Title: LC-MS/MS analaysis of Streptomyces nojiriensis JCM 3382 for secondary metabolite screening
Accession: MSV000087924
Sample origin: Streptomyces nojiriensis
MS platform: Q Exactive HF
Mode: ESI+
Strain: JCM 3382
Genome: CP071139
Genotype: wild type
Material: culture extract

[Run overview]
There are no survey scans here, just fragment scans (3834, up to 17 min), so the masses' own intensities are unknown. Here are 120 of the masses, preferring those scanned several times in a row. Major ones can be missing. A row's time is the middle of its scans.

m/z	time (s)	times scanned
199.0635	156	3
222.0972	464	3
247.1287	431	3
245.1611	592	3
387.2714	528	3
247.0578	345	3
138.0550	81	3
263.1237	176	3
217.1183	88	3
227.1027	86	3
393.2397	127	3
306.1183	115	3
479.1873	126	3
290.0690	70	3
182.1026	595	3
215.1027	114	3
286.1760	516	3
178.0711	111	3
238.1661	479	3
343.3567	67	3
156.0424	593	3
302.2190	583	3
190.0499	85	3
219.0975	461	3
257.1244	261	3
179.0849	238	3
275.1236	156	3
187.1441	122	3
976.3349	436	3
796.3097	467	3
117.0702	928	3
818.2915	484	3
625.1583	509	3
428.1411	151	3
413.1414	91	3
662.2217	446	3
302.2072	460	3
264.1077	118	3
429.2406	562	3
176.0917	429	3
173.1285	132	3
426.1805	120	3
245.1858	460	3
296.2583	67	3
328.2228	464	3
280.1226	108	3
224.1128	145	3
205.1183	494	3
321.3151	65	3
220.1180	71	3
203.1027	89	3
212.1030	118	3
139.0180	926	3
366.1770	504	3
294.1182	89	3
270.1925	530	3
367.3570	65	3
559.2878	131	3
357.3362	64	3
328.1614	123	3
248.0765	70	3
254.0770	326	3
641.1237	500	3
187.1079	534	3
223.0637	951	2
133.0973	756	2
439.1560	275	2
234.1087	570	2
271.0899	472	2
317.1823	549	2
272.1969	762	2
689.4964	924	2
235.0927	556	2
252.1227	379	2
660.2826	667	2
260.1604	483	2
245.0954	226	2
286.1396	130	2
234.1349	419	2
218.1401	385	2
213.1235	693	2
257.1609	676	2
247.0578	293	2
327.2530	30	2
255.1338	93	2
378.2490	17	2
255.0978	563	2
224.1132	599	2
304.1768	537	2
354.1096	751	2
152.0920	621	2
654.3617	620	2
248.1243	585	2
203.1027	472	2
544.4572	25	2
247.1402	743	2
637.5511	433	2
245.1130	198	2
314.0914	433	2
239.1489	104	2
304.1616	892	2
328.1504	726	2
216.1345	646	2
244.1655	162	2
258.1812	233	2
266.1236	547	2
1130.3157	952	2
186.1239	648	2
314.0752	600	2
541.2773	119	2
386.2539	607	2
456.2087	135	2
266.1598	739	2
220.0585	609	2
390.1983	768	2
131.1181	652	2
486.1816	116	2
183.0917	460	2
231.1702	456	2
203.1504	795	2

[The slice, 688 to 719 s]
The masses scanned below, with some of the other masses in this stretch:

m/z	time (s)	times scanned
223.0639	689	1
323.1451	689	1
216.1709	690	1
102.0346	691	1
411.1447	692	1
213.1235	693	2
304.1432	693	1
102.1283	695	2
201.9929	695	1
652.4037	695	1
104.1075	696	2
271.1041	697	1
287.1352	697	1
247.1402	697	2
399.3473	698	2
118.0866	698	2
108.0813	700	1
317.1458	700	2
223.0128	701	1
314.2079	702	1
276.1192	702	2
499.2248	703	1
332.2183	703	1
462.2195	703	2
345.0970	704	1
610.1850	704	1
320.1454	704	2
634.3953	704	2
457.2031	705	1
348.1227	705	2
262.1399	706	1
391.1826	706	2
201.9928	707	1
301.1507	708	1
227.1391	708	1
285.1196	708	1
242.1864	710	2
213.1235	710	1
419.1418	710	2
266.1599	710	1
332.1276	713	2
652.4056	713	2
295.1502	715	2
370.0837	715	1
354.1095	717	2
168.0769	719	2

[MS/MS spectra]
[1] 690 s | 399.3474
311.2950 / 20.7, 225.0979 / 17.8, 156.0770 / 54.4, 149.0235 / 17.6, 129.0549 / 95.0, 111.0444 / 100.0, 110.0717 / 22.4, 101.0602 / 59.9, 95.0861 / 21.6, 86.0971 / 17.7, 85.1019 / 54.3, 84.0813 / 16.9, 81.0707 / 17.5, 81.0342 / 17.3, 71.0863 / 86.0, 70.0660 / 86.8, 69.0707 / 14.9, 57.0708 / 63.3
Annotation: By mass alone: 156.0770 C6H10N3O2+, 129.0549 C6H9O3+, 111.0444 C6H7O2+, 110.0717 C5H8N3+, 101.0602 C5H9O2+, 95.0861 C7H11+, 86.0971 C5H12N+, 85.1019 C6H13+, 84.0813 C5H10N+. No formula scored well. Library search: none.

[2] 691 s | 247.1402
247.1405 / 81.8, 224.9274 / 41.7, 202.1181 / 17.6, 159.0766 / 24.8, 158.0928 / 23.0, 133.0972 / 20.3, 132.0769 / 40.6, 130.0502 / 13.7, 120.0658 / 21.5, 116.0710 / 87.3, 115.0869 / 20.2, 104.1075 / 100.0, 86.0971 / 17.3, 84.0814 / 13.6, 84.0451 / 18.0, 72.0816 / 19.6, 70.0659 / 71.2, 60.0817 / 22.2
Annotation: Likely formula C9H18N4O4 ([M+H]+, ion C9H19N4O4+). Class: Carboxylic acids and derivatives. This scan alone may not settle the call.
Assigned peaks:
  247.1405 C9H19N4O4+ precursor
  159.0766 C6H11N2O3+ (C3H8N2O lost)
  158.0928 C6H12N3O2+ (C3H7NO2 lost)
  133.0972 C5H13N2O2+
  132.0769 C4H10N3O2+
  130.0502 C5H8NO3+
  120.0658 C4H10NO3+
  116.0710 C5H10NO2+
  115.0869 C5H11N2O+
  104.1075 C5H14NO+
  86.0971 C5H12N+
  84.0814 C5H10N+
  84.0451 C4H6NO+
  72.0816 C4H10N+
  70.0659 C4H8N+
  60.0817 C3H10N+

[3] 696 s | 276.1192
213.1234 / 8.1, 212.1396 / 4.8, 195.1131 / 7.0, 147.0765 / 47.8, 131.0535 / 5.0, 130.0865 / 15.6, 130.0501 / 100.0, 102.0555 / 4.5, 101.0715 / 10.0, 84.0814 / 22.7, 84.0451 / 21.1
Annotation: Composition C10H18N3O6+; not identified further. Class: Carboxylic acids and derivatives.
Assigned peaks:
  147.0765 C5H11N2O3+
  130.0865 C6H12NO2+
  130.0501 C5H8NO3+
  102.0555 C4H8NO2+
  101.0715 C4H9N2O+
  84.0814 C5H10N+
  84.0451 C4H6NO+

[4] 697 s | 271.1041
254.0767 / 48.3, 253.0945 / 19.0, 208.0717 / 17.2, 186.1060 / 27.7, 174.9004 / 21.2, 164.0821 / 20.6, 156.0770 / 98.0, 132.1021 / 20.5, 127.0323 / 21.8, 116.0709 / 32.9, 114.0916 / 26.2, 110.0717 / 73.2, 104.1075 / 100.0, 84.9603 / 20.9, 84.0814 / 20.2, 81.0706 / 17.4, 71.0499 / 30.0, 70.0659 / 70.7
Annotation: Best ion formula, uncertain: C10H15N4O5+.
Assigned peaks:
  253.0945 C10H13N4O4+ (H2O lost)
  208.0717 C9H10N3O3+ (CH5NO2 lost)
  164.0821 C8H10N3O+
  156.0770 C6H10N3O2+
  116.0709 C5H10NO2+
  114.0916 C6H12NO+
  110.0717 C5H8N3+
  84.0814 C5H10N+
  81.0706 C6H9+
  71.0499 C4H7O+
  70.0659 C4H8N+

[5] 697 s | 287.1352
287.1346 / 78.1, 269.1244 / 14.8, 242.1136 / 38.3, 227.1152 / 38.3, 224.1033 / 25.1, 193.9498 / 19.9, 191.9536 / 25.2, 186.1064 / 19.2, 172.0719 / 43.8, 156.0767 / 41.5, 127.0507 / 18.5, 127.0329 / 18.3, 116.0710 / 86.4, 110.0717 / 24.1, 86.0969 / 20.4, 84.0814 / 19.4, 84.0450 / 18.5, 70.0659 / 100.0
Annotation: Best ion formula, uncertain: C11H19N4O5+.
Assigned peaks:
  287.1346 C11H19N4O5+ precursor
  269.1244 C11H17N4O4+ (H2O lost)
  242.1136 C10H16N3O4+ (CH3NO lost)
  227.1152 C9H15N4O3+ (C2H4O2 lost)
  224.1033 C10H14N3O3+ (CH5NO2 lost)
  172.0719 C6H10N3O3+
  156.0767 C6H10N3O2+
  127.0507 C5H7N2O2+
  116.0710 C5H10NO2+
  110.0717 C5H8N3+
  86.0969 C5H12N+
  84.0814 C5H10N+
  84.0450 C4H6NO+
  70.0659 C4H8N+

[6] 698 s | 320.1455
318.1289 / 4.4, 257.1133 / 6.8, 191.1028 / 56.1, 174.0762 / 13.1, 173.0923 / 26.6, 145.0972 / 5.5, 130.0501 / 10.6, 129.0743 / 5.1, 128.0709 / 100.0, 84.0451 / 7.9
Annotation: Composition C12H22N3O7+; not identified further. Class: Carboxylic acids and derivatives.
Assigned peaks:
  257.1133 C11H17N2O5+ (CH5NO2 lost)
  191.1028 C7H15N2O4+
  174.0762 C7H12NO4+
  173.0923 C7H13N2O3+
  145.0972 C6H13N2O2+
  130.0501 C5H8NO3+
  128.0709 C6H10NO2+
  84.0451 C4H6NO+

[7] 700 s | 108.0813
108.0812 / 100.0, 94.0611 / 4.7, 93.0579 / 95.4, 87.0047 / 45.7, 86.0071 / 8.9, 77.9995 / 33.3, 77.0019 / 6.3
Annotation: [M+H]+ of C7H9N; probably N-Methylaniline, CNc1ccccc1 or a near isomer. Class: Organonitrogen compounds.
Possible structures for C7H9N [M+H]+ (probability):
  N-Methylaniline, CNc1ccccc1, p=46%
  not listed, p=54%
Assigned peaks:
  108.0812 C7H10N+ precursor
  93.0579 C6H7N+•

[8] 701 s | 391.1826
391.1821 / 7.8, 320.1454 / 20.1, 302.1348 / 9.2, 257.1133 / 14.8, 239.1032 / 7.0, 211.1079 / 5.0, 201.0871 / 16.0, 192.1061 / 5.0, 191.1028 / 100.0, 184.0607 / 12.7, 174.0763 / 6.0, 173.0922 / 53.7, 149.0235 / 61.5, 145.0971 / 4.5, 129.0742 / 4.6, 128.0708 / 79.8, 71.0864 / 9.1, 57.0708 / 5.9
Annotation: [M+H]+ of C15H26N4O8; a weak lead is alanyl-gamma-glutamyl-meso-diaminopimelic acid, CC(N)C(=O)NC(CCC(=O)NC(CCCC(N)C(=O)O)C(=O)O)C(=O)O or something close to it. Class: Carboxylic acids and derivatives.
Assigned peaks:
  391.1821 C15H27N4O8+ precursor
  320.1454 C12H22N3O7+ (C3H5NO lost)
  302.1348 C12H20N3O6+ (C3H7NO2 lost)
  257.1133 C11H17N2O5+
  239.1032 C11H15N2O4+
  211.1079 C10H15N2O3+
  201.0871 C8H13N2O4+
  191.1028 C7H15N2O4+
  184.0607 C8H10NO4+
  174.0763 C7H12NO4+
  173.0922 C7H13N2O3+
  149.0235 C8H5O3+
  145.0971 C6H13N2O2+
  128.0708 C6H10NO2+
  71.0864 C5H11+
  57.0708 C4H9+

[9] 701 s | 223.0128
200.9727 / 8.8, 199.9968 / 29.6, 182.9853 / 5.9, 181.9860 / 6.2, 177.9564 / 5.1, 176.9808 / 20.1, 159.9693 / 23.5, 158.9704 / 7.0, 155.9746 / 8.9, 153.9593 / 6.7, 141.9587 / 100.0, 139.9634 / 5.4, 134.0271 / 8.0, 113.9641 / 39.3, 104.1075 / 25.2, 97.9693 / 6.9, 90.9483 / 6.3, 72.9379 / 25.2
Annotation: Likely inorganic or metal-containing ion.

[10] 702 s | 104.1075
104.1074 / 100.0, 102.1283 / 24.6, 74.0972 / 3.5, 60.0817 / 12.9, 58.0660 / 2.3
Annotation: Losses from the precursor: CH2O to 74.0972. No formula scored well. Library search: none.

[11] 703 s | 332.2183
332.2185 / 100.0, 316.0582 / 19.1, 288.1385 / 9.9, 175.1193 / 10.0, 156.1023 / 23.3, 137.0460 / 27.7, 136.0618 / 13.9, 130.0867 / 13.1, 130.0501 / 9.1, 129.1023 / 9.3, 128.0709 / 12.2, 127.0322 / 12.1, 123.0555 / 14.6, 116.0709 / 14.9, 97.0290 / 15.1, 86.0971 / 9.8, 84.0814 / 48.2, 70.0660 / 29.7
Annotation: Best ion formula, uncertain: C15H30N3O5+. This spectrum alone may not be enough to confirm it.
Assigned peaks:
  332.2185 C15H30N3O5+ precursor
  156.1023 C8H14NO2+
  130.0867 C6H12NO2+
  130.0501 C5H8NO3+
  129.1023 C6H13N2O+
  128.0709 C6H10NO2+
  123.0555 C6H7N2O+
  116.0709 C5H10NO2+
  97.0290 C5H5O2+
  86.0971 C5H12N+
  84.0814 C5H10N+
  70.0660 C4H8N+

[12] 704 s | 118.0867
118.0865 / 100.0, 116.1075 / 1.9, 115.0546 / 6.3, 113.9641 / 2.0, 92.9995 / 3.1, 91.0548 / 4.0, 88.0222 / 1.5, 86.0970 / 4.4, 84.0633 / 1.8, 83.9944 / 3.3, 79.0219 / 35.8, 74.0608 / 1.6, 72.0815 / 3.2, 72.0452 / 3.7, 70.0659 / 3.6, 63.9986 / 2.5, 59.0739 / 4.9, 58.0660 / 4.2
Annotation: Best ion formula, uncertain: C5H12NO2+.

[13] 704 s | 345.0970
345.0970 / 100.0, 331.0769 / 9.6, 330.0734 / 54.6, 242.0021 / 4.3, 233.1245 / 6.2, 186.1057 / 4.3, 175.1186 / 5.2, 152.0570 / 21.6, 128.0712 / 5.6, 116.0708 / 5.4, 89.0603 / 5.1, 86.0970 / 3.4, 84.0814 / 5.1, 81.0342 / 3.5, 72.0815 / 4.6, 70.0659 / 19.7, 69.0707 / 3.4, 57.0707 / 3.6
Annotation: By mass alone: 128.0712 C6H10NO2+, 116.0708 C5H10NO2+, 89.0603 C4H9O2+, 86.0970 C5H12N+, 84.0814 C5H10N+. No formula scored well. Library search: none.

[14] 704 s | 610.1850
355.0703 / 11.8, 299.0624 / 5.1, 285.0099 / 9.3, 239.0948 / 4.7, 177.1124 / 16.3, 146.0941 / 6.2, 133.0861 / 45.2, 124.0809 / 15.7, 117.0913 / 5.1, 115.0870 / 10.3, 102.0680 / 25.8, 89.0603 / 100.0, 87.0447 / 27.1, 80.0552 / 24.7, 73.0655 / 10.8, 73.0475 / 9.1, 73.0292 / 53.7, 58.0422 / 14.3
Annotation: By mass alone: 133.0861 C6H13O3+, 117.0913 C6H13O2+, 115.0870 C5H11N2O+, 89.0603 C4H9O2+, 87.0447 C4H7O2+. No formula scored well. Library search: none.

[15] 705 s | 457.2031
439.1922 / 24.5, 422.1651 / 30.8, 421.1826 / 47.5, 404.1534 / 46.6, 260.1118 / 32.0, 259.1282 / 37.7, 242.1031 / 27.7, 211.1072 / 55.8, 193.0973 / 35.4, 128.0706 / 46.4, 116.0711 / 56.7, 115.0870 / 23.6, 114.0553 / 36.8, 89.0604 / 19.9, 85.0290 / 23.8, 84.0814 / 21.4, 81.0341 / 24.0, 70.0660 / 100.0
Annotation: Likely formula C17H32N2O12 ([M+H]+, ion C17H33N2O12+).
Assigned peaks:
  439.1922 C17H31N2O11+ (H2O lost)
  421.1826 C17H29N2O10+ (2 H2O lost)
  242.1031 C11H16NO5+
  193.0973 C10H13N2O2+
  128.0706 C6H10NO2+
  116.0711 C5H10NO2+
  115.0870 C5H11N2O+
  114.0553 C5H8NO2+
  89.0604 C4H9O2+
  85.0290 C4H5O2+
  84.0814 C5H10N+
  81.0341 C5H5O+
  70.0660 C4H8N+

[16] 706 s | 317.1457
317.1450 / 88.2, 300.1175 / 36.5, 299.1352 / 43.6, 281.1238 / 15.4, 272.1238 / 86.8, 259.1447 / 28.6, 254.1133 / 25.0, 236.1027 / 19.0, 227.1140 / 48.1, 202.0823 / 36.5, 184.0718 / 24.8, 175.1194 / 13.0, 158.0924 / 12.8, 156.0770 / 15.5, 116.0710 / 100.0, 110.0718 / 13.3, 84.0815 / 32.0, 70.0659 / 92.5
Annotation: Tentatively NC(CCCN=C1N=C(CC(O)C(O)CO)C(=O)N1)C(=O)O (C12H20N4O6, [M+H]+). Class: Carboxylic acids and derivatives.
Possible structures for C12H20N4O6 [M+H]+ (probability):
  NC(CCCN=C1N=C(CC(O)C(O)CO)C(=O)N1)C(=O)O, p=59%
  not listed, p=41%
Assigned peaks:
  317.1450 C12H21N4O6+ precursor
  299.1352 C12H19N4O5+ (H2O lost)
  254.1133 C11H16N3O4+ (CH5NO2 lost)
  236.1027 C11H14N3O3+
  227.1140 C9H15N4O3+ (C3H6O3 lost)
  202.0823 C7H12N3O4+
  184.0718 C7H10N3O3+
  175.1194 C6H15N4O2+
  158.0924 C6H12N3O2+
  156.0770 C6H10N3O2+
  116.0710 C5H10NO2+
  110.0718 C5H8N3+
  84.0815 C5H10N+
  70.0659 C4H8N+

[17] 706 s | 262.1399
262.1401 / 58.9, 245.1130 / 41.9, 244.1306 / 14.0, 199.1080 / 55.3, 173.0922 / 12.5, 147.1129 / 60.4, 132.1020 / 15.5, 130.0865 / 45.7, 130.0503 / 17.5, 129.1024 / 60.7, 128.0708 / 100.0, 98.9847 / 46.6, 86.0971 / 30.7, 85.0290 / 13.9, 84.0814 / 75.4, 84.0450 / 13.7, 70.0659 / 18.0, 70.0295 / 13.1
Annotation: Composition C10H20N3O5+; not identified further. Class: Carboxylic acids and derivatives.
Assigned peaks:
  262.1401 C10H20N3O5+ precursor
  245.1130 C10H17N2O5+ (NH3 lost)
  244.1306 C10H18N3O4+ (H2O lost)
  199.1080 C9H15N2O3+ (CH5NO2 lost)
  173.0922 C7H13N2O3+ (C3H7NO2 lost)
  147.1129 C6H15N2O2+
  132.1020 C6H14NO2+
  130.0865 C6H12NO2+
  130.0503 C5H8NO3+
  129.1024 C6H13N2O+
  128.0708 C6H10NO2+
  86.0971 C5H12N+
  85.0290 C4H5O2+
  84.0814 C5H10N+
  84.0450 C4H6NO+
  70.0659 C4H8N+
  70.0295 C3H4NO+

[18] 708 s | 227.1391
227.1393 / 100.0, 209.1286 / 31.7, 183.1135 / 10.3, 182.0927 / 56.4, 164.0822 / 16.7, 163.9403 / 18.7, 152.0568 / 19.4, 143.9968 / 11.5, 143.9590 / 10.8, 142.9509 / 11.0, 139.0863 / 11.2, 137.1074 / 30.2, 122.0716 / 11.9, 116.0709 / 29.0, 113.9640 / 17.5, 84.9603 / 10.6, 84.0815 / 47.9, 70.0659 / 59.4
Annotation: Best ion formula, uncertain: C11H19N2O3+.
Assigned peaks:
  227.1393 C11H19N2O3+ precursor
  209.1286 C11H17N2O2+ (H2O lost)
  183.1135 C9H15N2O2+ (C2H4O lost)
  139.0863 C7H11N2O+ (C4H8O2 lost)
  137.1074 C8H13N2+ (C3H6O3 lost)
  116.0709 C5H10NO2+
  84.0815 C5H10N+
  70.0659 C4H8N+

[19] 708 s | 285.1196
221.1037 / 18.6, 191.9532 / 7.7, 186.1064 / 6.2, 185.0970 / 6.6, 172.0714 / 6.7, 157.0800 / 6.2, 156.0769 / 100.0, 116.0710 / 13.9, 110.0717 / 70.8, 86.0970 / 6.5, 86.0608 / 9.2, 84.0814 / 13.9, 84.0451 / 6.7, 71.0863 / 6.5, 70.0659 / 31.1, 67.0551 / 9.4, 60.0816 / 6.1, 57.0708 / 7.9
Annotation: Best ion formula, uncertain: C11H17N4O5+. Class: Carboxylic acids and derivatives.
Possible structures for C11H16N4O5 [M+H]+ (probability):
  gamma-Glu-His, NC(CCC(=O)NC(Cc1cnc[nH]1)C(=O)O)C(=O)O, p=38%
  Histidylglutamic acid, NC(Cc1c[nH]cn1)C(=O)NC(CCC(=O)O)C(=O)O, p=3%
  not listed, p=59%
Assigned peaks:
  221.1037 C10H13N4O2+ (CH2O2 + H2O lost)
  172.0714 C6H10N3O3+
  156.0769 C6H10N3O2+
  116.0710 C5H10NO2+
  110.0717 C5H8N3+
  86.0970 C5H12N+
  86.0608 C4H8NO+
  84.0814 C5H10N+
  84.0451 C4H6NO+
  71.0863 C5H11+
  70.0659 C4H8N+
  67.0551 C5H7+
  60.0816 C3H10N+
  57.0708 C4H9+

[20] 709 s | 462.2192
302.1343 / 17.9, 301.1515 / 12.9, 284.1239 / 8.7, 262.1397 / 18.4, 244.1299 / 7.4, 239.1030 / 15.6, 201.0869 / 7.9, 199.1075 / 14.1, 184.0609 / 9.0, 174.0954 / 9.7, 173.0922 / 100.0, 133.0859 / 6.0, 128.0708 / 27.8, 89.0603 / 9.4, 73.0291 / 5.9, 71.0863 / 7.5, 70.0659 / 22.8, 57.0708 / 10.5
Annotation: [M+H]+ of C18H31N5O9; a weak lead is Ala-gamma-Glu-meso-Dap-Ala, CC(N)C(=O)NC(CCC(=O)NC(CCCC(N)C(=O)O)C(=O)NC(C)C(=O)O)C(=O)O or something close to it. Class: Carboxylic acids and derivatives.
Possible structures for C18H31N5O9 [M+H]+ (probability):
  Ala-gamma-Glu-meso-Dap-Ala, CC(N)C(=O)NC(CCC(=O)NC(CCCC(N)C(=O)O)C(=O)NC(C)C(=O)O)C(=O)O, p=41%
  not listed, p=59%
Assigned peaks:
  301.1515 C12H21N4O5+
  284.1239 C12H18N3O5+
  262.1397 C10H20N3O5+
  244.1299 C10H18N3O4+
  239.1030 C11H15N2O4+
  201.0869 C8H13N2O4+
  199.1075 C9H15N2O3+
  184.0609 C8H10NO4+
  173.0922 C7H13N2O3+
  133.0859 C6H13O3+
  128.0708 C6H10NO2+
  89.0603 C4H9O2+
  73.0291 C3H5O2+
  71.0863 C5H11+
  70.0659 C4H8N+
  57.0708 C4H9+

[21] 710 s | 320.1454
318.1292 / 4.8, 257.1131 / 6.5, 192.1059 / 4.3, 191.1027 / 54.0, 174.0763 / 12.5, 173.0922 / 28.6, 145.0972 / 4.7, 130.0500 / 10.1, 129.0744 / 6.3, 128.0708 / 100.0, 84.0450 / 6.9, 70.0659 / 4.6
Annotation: Composition C12H22N3O7+; not identified further. Class: Carboxylic acids and derivatives.
Assigned peaks:
  257.1131 C11H17N2O5+ (CH5NO2 lost)
  191.1027 C7H15N2O4+
  174.0763 C7H12NO4+
  173.0922 C7H13N2O3+
  145.0972 C6H13N2O2+
  130.0500 C5H8NO3+
  128.0708 C6H10NO2+
  84.0450 C4H6NO+
  70.0659 C4H8N+

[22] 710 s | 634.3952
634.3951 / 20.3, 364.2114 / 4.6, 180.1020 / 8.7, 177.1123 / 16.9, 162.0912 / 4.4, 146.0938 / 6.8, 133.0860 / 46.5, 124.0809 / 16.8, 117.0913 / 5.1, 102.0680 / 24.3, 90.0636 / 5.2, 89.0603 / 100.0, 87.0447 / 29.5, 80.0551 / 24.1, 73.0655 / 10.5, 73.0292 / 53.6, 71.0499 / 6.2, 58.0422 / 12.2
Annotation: By mass alone: 133.0860 C6H13O3+, 117.0913 C6H13O2+, 89.0603 C4H9O2+, 87.0447 C4H7O2+. No formula scored well. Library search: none.

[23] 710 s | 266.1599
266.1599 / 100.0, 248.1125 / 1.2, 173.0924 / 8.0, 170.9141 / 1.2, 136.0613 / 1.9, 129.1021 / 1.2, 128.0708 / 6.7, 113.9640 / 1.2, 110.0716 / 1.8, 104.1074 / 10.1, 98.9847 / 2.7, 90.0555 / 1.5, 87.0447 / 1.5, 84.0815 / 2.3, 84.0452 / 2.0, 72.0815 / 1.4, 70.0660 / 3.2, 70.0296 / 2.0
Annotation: Best ion formula, uncertain: C11H24NO6+. This spectrum alone may not be enough to confirm it.
Possible structures for C11H24NO6 [M]+ (probability):
  C[N+](C)(C)CCOC1OC(CO)C(O)C(O)C1O, p=26%
  C[N+](C)(C)CCOCC1OC(O)C(O)C(O)C1O, p=3%
  not listed, p=71%
Assigned peaks:
  266.1599 C11H24NO6+ precursor
  136.0613 C4H10NO4+
  128.0708 C6H10NO2+
  104.1074 C5H14NO+
  90.0555 C3H8NO2+
  87.0447 C4H7O2+
  84.0815 C5H10N+
  84.0452 C4H6NO+
  72.0815 C4H10N+
  70.0660 C4H8N+
  70.0296 C3H4NO+

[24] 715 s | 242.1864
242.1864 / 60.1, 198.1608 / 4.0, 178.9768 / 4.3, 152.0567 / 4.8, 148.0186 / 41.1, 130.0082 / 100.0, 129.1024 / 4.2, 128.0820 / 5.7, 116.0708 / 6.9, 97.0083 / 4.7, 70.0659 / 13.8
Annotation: By mass alone: 128.0820 C5H10N3O+, 116.0708 C5H10NO2+. No formula scored well. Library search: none.

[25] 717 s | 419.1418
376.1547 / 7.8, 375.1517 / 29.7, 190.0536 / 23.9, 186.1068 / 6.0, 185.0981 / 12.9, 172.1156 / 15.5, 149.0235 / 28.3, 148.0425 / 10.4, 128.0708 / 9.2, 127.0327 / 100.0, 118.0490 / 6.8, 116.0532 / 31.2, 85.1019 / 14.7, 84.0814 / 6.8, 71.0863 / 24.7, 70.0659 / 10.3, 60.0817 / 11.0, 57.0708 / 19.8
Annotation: By mass alone: 128.0708 C6H10NO2+, 84.0814 C5H10N+. No formula scored well. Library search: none.

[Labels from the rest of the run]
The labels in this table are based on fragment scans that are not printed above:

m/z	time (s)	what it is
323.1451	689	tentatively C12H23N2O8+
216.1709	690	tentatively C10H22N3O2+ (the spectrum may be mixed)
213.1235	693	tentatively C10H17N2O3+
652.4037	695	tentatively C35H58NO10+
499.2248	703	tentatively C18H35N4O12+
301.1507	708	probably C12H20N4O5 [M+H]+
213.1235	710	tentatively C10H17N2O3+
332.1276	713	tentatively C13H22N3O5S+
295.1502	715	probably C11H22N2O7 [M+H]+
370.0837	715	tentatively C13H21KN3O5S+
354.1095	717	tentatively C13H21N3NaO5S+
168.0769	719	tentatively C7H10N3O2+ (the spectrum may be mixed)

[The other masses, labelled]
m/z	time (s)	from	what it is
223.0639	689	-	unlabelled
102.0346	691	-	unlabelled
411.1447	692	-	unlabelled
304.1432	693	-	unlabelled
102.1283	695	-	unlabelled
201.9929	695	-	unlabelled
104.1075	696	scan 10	unlabelled
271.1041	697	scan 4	tentatively C10H15N4O5+
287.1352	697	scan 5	tentatively C11H19N4O5+
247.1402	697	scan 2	probably C9H18N4O4 [M+H]+
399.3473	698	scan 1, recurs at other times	unlabelled (perhaps background, or a peak's tail)
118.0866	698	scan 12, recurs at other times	tentatively C5H12NO2+ (perhaps background, or a peak's tail)
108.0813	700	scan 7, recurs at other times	likely N-Methylaniline or an isomer, C7H9N [M+H]+ (perhaps background, or a peak's tail)
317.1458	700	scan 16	tentatively NC(CCCN=C1N=C(CC(O)C(O)CO)C(=O)N1)C(=O)O, C12H20N4O6 [M+H]+
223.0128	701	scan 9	probably an inorganic or metal-containing ion
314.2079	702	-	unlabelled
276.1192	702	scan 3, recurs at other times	C10H18N3O6+ (perhaps background, or a peak's tail)
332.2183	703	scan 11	tentatively C15H30N3O5+
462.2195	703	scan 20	tentatively Ala-gamma-Glu-meso-Dap-Ala or an isomer, C18H31N5O9 [M+H]+
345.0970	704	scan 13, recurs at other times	unlabelled (perhaps background, or a peak's tail)
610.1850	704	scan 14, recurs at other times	unlabelled (perhaps background, or a peak's tail)
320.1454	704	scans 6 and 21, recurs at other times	C12H22N3O7+ (perhaps background, or a peak's tail)
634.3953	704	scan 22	unlabelled
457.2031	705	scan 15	probably C17H32N2O12 [M+H]+
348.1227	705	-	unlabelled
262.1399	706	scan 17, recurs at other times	C10H20N3O5+ (perhaps background, or a peak's tail)
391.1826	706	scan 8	tentatively alanyl-gamma-glutamyl-meso-diaminopimelic acid or an isomer, C15H26N4O8 [M+H]+
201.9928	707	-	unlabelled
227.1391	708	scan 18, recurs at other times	tentatively C11H19N2O3+ (perhaps background, or a peak's tail)
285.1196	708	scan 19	tentatively C11H17N4O5+
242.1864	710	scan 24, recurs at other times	unlabelled (perhaps background, or a peak's tail)
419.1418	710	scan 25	unlabelled
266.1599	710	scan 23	tentatively C11H24NO6+
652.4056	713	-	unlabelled